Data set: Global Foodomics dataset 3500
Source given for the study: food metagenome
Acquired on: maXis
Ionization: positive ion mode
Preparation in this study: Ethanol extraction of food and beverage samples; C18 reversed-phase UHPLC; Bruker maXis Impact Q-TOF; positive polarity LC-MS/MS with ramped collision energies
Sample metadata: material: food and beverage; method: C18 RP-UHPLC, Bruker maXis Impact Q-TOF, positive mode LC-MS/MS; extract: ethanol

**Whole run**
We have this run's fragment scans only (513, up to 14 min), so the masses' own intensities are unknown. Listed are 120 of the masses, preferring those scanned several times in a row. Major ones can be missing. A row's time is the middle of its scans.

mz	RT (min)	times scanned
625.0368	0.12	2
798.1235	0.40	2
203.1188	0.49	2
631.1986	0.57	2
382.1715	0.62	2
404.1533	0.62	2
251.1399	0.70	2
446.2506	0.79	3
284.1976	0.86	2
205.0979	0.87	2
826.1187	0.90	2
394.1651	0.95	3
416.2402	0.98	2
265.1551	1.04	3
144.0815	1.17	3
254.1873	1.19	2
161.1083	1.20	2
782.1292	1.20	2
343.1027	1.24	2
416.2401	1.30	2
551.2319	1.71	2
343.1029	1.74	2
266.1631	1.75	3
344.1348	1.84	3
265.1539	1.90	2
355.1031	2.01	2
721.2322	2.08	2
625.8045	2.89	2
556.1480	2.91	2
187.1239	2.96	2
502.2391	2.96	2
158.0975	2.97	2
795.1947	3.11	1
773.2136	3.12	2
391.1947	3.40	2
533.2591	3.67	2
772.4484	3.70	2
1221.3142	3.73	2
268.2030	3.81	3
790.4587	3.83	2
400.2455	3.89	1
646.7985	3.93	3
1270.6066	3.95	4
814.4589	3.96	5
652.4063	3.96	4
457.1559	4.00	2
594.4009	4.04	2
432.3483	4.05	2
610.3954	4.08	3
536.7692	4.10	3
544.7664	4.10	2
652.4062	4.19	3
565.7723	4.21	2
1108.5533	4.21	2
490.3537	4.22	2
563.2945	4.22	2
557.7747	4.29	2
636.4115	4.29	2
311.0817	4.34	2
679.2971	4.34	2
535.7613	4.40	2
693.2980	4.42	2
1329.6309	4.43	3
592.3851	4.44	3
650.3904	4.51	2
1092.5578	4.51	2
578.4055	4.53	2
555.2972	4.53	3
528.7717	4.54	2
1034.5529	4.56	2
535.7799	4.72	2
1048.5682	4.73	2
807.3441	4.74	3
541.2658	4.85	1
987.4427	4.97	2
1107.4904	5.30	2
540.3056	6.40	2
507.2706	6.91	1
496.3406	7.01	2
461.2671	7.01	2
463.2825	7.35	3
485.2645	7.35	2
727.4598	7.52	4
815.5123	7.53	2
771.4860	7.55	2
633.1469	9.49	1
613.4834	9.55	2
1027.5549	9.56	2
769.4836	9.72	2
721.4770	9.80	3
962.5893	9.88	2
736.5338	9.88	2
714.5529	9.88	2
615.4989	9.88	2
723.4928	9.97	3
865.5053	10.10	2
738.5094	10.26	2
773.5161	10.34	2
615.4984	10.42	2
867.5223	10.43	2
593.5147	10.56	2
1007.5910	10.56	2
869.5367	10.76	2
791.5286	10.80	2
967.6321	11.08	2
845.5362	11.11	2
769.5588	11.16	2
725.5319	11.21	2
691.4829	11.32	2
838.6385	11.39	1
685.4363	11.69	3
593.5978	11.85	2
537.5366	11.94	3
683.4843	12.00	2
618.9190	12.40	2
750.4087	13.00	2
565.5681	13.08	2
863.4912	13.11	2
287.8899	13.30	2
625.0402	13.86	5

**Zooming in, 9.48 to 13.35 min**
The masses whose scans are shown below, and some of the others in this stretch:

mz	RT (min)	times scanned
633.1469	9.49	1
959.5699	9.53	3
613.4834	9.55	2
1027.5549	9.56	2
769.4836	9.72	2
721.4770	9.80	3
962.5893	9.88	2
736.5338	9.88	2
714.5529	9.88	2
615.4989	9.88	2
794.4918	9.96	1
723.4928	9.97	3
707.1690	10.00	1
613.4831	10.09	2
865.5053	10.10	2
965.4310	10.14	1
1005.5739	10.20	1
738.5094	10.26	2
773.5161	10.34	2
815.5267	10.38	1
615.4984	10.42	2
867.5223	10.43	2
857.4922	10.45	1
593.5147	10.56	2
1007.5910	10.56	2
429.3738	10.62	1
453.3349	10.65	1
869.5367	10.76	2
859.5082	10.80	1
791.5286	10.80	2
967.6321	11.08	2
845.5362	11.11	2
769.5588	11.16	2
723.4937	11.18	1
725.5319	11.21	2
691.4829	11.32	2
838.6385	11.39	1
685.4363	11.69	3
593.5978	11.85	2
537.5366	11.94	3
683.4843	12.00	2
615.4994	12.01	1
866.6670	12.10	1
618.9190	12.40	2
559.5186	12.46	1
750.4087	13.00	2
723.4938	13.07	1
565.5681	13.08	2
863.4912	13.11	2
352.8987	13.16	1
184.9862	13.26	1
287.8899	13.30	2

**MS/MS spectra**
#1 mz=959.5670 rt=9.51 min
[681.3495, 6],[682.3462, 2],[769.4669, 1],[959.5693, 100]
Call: Ion formula probably C51H85NaO13P+.

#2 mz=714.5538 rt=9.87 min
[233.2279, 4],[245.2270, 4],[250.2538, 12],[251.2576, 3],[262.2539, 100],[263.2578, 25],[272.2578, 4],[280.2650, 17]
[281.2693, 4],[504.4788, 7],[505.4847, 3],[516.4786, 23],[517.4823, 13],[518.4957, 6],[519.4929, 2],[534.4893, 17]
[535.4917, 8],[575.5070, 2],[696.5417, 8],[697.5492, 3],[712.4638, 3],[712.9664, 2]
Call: A weak lead: HexCer 34:2;O3, C40H75NO9, [M+H]+.
Peak assignments:
696.5417 C40H74NO8+ (loss of H2O)
534.4893 C34H64NO3+
518.4957 C34H64NO2+
516.4786 C34H62NO2+
504.4788 C33H62NO2+
280.2650 C18H34NO+
262.2539 C18H32N+
250.2538 C17H32N+
233.2279 C17H29+

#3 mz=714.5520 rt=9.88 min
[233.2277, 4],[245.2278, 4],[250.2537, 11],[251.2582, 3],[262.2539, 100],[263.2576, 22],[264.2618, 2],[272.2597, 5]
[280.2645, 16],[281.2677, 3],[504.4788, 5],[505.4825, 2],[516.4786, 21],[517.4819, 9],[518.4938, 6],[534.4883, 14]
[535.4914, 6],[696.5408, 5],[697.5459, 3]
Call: A weak lead: HexCer 34:2;O3, C40H75NO9, [M+H]+.
Peak assignments:
696.5408 C40H74NO8+ (loss of H2O)
534.4883 C34H64NO3+
518.4938 C34H64NO2+
516.4786 C34H62NO2+
504.4788 C33H62NO2+
280.2645 C18H34NO+
272.2597 C16H34NO2+
262.2539 C18H32N+
250.2537 C17H32N+

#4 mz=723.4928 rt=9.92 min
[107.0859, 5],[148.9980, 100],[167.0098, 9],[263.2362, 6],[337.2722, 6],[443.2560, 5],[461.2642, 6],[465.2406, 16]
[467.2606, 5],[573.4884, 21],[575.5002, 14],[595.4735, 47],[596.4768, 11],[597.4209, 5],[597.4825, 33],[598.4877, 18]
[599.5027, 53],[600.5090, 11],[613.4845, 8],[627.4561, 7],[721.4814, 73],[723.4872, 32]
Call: [M+Na]+ of C39H73O8P; a weak lead is CCCCCC=CCC=CCCCCCCCC(=O)OCC(COP(=O)(O)OCC)OC(=O)CCCCCCCCCCCCCCC or something close to it. A better scan would help confirm this.
Peak assignments:
599.5027 C37H68NaO4+
465.2406 C23H39NaO6P+
461.2642 C21H43NaO7P+
337.2722 C19H38NaO3+
263.2362 C16H32NaO+
167.0098 C2H9NaO5P+
148.9980 C2H7NaO4P+
107.0859 C8H11+

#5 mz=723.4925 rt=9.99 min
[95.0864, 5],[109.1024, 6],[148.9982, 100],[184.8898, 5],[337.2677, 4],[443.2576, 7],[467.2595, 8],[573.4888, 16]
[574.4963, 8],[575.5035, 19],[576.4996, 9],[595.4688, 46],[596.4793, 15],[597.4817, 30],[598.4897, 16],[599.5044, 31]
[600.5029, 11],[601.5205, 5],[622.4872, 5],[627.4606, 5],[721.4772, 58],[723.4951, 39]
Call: C39H73NaO8P+; most likely C39H73O8P as [M+Na]+. No structure assigned. A better scan would help confirm this.
Peak assignments:
723.4951 precursor
601.5205 C37H70NaO4+
599.5044 C37H68NaO4+
148.9982 C2H7NaO4P+
109.1024 C8H13+
95.0864 C7H11+

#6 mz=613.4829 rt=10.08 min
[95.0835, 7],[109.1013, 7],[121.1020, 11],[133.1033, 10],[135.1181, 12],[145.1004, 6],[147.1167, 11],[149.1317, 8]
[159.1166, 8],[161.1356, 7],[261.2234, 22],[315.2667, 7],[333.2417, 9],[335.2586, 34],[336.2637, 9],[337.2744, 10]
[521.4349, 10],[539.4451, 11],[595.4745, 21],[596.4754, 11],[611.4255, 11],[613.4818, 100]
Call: C39H65O5+; most likely C39H64O5 as [M+H]+. No structure assigned.
Peak assignments:
613.4818 precursor
595.4745 C39H63O4+ (loss of H2O)
521.4349 C36H57O2+ (loss of C3H8O3)
337.2744 C21H37O3+
335.2586 C21H35O3+
261.2234 C18H29O+
147.1167 C11H15+
135.1181 C10H15+
121.1020 C9H13+
109.1013 C8H13+

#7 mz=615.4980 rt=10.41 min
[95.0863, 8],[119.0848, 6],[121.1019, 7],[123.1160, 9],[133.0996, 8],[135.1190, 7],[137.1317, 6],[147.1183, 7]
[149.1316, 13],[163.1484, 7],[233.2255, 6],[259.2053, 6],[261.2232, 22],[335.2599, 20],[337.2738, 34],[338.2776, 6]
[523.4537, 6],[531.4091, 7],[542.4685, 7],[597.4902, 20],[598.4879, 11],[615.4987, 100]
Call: Ion formula probably C39H67O5+.

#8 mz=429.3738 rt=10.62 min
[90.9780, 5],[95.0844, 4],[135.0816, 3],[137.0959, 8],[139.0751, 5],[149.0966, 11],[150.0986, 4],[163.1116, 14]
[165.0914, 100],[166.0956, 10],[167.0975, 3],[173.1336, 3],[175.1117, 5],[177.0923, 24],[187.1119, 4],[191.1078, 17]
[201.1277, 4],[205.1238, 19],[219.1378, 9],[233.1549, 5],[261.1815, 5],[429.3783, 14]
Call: C29H49O2+; most likely C29H48O2 as [M+H]+. No structure assigned.
Peak assignments:
429.3783 precursor
233.1549 C15H21O2+
219.1378 C14H19O2+
205.1238 C13H17O2+
201.1277 C14H17O+
191.1078 C12H15O2+
187.1119 C13H15O+
177.0923 C11H13O2+
175.1117 C12H15O+
165.0914 C10H13O2+
163.1116 C11H15O+
149.0966 C10H13O+
139.0751 C8H11O2+
137.0959 C9H13O+

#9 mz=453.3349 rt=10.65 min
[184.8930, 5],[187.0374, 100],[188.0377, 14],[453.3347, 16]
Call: Ion formula probably C28H46NaO3+. This ion alone may not settle the call.
Peak assignments:
453.3347 precursor
187.0374 C9H8NaO3+

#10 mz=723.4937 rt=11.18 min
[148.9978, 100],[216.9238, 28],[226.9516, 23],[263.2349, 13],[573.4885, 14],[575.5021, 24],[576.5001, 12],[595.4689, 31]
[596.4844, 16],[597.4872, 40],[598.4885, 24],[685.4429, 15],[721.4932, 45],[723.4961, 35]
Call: C39H73NaO8P+; most likely C39H73O8P as [M+Na]+. No structure assigned. Likely class: Glycerophospholipids.
Peak assignments:
575.5021 C35H68NaO4+
263.2349 C16H32NaO+
148.9978 C2H7NaO4P+
Chance of each structure for C39H73O8P [M+Na]+:
0.18 1-palmitoyl-2-linoleoyl-glycero-3-phosphoethanol, CCCCCC=CCC=CCCCCCCCC(=O)OC(COC(=O)CCCCCCCCCCCCCCC)COP(=O)(O)OCC
0.09 CCCCCC=CCC=CCCCCCCCC(=O)OCC(COP(=O)(O)OCC)OC(=O)CCCCCCCCCCCCCCC
0.09 CCCCCC=CCC=CCCCCCCCC(=O)OC(COC(=O)C(C)CCCCCCCCCCCCC)COP(=O)(O)OCC
0.04 CCCCCCC=CCC=CCCCCCCCCCC(=O)OC(COC(=O)CCCCCCCCCCCC)COP(=O)(O)OCC
0.04 CCCCC=CCCCCCCCC(=O)OCC(COP(=O)(O)OCC)OC(=O)CCCCCCCCCC=CCCCCCCCC
0.56 something else

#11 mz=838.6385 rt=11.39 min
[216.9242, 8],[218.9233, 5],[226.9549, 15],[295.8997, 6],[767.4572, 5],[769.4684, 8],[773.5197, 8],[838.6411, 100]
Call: The ion is C46H89NNaO10+. This ion alone may not settle the call.

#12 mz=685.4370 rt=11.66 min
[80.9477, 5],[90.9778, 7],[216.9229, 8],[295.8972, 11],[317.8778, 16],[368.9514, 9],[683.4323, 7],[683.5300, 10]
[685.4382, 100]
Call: Ion formula probably C42H63NaO4P+. This ion alone may not settle the call.

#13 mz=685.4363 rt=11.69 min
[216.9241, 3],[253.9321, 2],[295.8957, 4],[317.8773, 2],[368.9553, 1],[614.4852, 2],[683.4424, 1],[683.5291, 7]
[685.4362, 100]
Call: Ion formula probably C42H63NaO4P+. This ion alone may not settle the call.

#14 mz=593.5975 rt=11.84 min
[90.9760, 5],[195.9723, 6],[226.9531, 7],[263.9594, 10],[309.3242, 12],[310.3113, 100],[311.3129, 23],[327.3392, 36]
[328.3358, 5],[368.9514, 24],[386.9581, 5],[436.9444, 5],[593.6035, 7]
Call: [M+H]+ of C38H76N2O2; probably CCCCCCCCCCCCCCCCCC(=O)NCCNC(=O)CCCCCCCCCCCCCCCCC or a near isomer.
Peak assignments:
593.6035 precursor
327.3392 C20H43N2O+
310.3113 C20H40NO+

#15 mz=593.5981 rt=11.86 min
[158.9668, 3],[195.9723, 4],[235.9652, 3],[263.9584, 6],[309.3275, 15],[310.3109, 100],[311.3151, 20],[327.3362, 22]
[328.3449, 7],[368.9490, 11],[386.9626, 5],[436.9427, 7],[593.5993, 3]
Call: [M+H]+ of C38H76N2O2; probably CCCCCCCCCCCCCCCCCC(=O)NCCNC(=O)CCCCCCCCCCCCCCCCC or a near isomer. Likely class: Fatty Acyls.
Peak assignments:
593.5993 precursor
310.3109 C20H40NO+
309.3275 C20H41N2+

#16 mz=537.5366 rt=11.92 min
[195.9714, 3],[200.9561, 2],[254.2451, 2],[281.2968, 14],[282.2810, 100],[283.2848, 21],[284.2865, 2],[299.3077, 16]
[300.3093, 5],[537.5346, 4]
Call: [M+H]+ of C34H68N2O2; a weak lead is N-[2-(hexadecanoylamino)ethyl]hexadecanamide, CCCCCCCCCCCCCCCC(=O)NCCNC(=O)CCCCCCCCCCCCCCC or something close to it. Likely class: Fatty Acyls.
Peak assignments:
537.5346 precursor
299.3077 C18H39N2O+
282.2810 C18H36NO+
281.2968 C18H37N2+

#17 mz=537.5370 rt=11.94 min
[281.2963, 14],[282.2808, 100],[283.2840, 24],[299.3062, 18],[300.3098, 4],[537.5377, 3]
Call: [M+H]+ of C34H68N2O2; a weak lead is N-[2-(hexadecanoylamino)ethyl]hexadecanamide, CCCCCCCCCCCCCCCC(=O)NCCNC(=O)CCCCCCCCCCCCCCC or something close to it. Likely class: Fatty Acyls.
Peak assignments:
537.5377 precursor
299.3062 C18H39N2O+
282.2808 C18H36NO+
281.2963 C18H37N2+

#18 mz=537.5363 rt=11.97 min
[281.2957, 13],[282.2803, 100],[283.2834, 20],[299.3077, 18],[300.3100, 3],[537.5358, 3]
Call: [M+H]+ of C34H68N2O2; a weak lead is N-[2-(hexadecanoylamino)ethyl]hexadecanamide, CCCCCCCCCCCCCCCC(=O)NCCNC(=O)CCCCCCCCCCCCCCC or something close to it.
Peak assignments:
537.5358 precursor
299.3077 C18H39N2O+
282.2803 C18H36NO+
281.2957 C18H37N2+

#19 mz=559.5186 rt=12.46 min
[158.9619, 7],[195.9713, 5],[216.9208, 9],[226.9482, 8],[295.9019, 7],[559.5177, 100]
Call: Likely inorganic or metal-containing ion.

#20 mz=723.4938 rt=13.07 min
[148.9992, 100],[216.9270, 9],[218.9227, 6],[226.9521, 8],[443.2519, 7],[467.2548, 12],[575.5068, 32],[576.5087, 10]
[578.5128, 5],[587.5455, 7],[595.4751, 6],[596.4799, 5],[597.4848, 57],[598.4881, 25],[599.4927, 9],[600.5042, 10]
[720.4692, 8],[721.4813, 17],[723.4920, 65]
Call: Ranked ion formulas (unconfirmed): C36H72N2O10P+, score 0.13.

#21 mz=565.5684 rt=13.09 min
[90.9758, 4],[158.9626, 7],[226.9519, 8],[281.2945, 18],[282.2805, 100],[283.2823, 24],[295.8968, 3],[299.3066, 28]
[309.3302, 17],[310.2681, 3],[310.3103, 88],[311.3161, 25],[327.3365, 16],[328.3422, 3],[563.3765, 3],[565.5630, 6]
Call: Ion formula probably C36H73N2O2+. This spectrum alone may not be enough to confirm it.
Peak assignments:
565.5630 precursor
310.3103 C20H40NO+
299.3066 C18H39N2O+
282.2805 C18H36NO+
Chance of each structure for C36H72N2O2 [M+H]+:
0.11 N-[2-(hexadecanoylamino)ethyl]octadecanamide, CCCCCCCCCCCCCCCCCC(=O)NCCNC(=O)CCCCCCCCCCCCCCC
0.05 CCCCCCCCCCCCCCCC(=O)NCCN(CC)C(=O)CCCCCCCCCCCCCCC (in silico)
0.84 something else

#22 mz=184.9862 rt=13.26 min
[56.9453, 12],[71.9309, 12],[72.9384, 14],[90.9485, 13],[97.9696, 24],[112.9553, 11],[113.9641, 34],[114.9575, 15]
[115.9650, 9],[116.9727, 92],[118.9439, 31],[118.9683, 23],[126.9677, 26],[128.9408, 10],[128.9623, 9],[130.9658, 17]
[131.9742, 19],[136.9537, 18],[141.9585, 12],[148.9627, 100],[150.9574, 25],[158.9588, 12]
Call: Likely inorganic or metal-containing ion.

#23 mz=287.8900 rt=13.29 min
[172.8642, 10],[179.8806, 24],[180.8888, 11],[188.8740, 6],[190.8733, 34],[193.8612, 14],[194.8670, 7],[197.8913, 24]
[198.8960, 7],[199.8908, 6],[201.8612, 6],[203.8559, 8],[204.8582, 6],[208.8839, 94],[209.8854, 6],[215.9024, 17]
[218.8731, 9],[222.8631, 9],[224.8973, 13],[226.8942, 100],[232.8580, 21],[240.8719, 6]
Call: Likely inorganic or metal-containing ion.

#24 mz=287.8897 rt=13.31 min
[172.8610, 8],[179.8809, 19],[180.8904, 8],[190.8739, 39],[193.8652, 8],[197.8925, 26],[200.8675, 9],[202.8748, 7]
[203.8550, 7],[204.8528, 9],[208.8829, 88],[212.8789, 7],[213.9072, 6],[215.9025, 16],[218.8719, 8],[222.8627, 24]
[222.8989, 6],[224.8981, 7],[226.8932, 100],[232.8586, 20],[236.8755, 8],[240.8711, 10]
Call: Likely inorganic or metal-containing ion.

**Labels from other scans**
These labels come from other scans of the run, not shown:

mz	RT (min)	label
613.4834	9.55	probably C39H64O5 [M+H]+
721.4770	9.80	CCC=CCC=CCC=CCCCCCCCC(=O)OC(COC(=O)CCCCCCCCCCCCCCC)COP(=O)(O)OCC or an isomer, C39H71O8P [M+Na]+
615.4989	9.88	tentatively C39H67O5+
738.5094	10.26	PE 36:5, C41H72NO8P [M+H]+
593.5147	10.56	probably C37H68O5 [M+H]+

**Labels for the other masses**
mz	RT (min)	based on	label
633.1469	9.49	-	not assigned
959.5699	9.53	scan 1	tentatively C51H85NaO13P+
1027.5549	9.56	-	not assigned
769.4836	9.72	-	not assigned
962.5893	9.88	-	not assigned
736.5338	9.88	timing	probably [M+Na]+ of the molecule that gives 714.5529 (tentatively HexCer 34:2;O3)
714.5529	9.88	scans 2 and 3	tentatively HexCer 34:2;O3, C40H75NO9 [M+H]+
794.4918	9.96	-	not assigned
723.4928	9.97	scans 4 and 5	tentatively CCCCCC=CCC=CCCCCCCCC(=O)OCC(COP(=O)(O)OCC)OC(=O)CCCCCCCCCCCCCCC or an isomer, C39H73O8P [M+Na]+
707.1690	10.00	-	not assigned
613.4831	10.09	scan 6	probably C39H64O5 [M+H]+
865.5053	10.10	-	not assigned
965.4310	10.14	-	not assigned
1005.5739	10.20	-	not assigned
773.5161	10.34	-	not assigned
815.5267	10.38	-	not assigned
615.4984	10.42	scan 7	tentatively C39H67O5+
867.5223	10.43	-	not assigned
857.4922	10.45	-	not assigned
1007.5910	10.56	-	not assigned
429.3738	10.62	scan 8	probably C29H48O2 [M+H]+
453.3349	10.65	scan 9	tentatively C28H46NaO3+
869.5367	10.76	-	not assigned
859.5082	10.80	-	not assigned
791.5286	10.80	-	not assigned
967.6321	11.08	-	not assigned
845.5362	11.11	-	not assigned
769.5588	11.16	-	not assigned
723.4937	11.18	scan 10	probably C39H73O8P [M+Na]+
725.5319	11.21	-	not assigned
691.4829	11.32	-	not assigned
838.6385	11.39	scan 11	probably C46H89NNaO10+
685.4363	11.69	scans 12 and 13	tentatively C42H63NaO4P+
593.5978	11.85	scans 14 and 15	likely CCCCCCCCCCCCCCCCCC(=O)NCCNC(=O)CCCCCCCCCCCCCCCCC or an isomer, C38H76N2O2 [M+H]+, usually a lab contaminant
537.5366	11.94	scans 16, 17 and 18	tentatively N-[2-(hexadecanoylamino)ethyl]hexadecanamide or an isomer, C34H68N2O2 [M+H]+, usually a lab contaminant
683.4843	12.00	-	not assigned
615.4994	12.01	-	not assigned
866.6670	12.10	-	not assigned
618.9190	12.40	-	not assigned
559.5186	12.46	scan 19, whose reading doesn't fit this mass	not assigned
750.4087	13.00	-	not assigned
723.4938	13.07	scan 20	not assigned
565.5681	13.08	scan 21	tentatively C36H73N2O2+
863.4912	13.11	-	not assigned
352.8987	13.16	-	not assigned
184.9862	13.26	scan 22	probably an inorganic or metal-containing ion
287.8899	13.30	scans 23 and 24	probably an inorganic or metal-containing ion

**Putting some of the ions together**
- At 9.88 min, 2 masses probably come from one molecule, tentatively HexCer 34:2;O3 (C40H75NO9): 714.5529 [M+H]+ and 736.5338 [M+Na]+.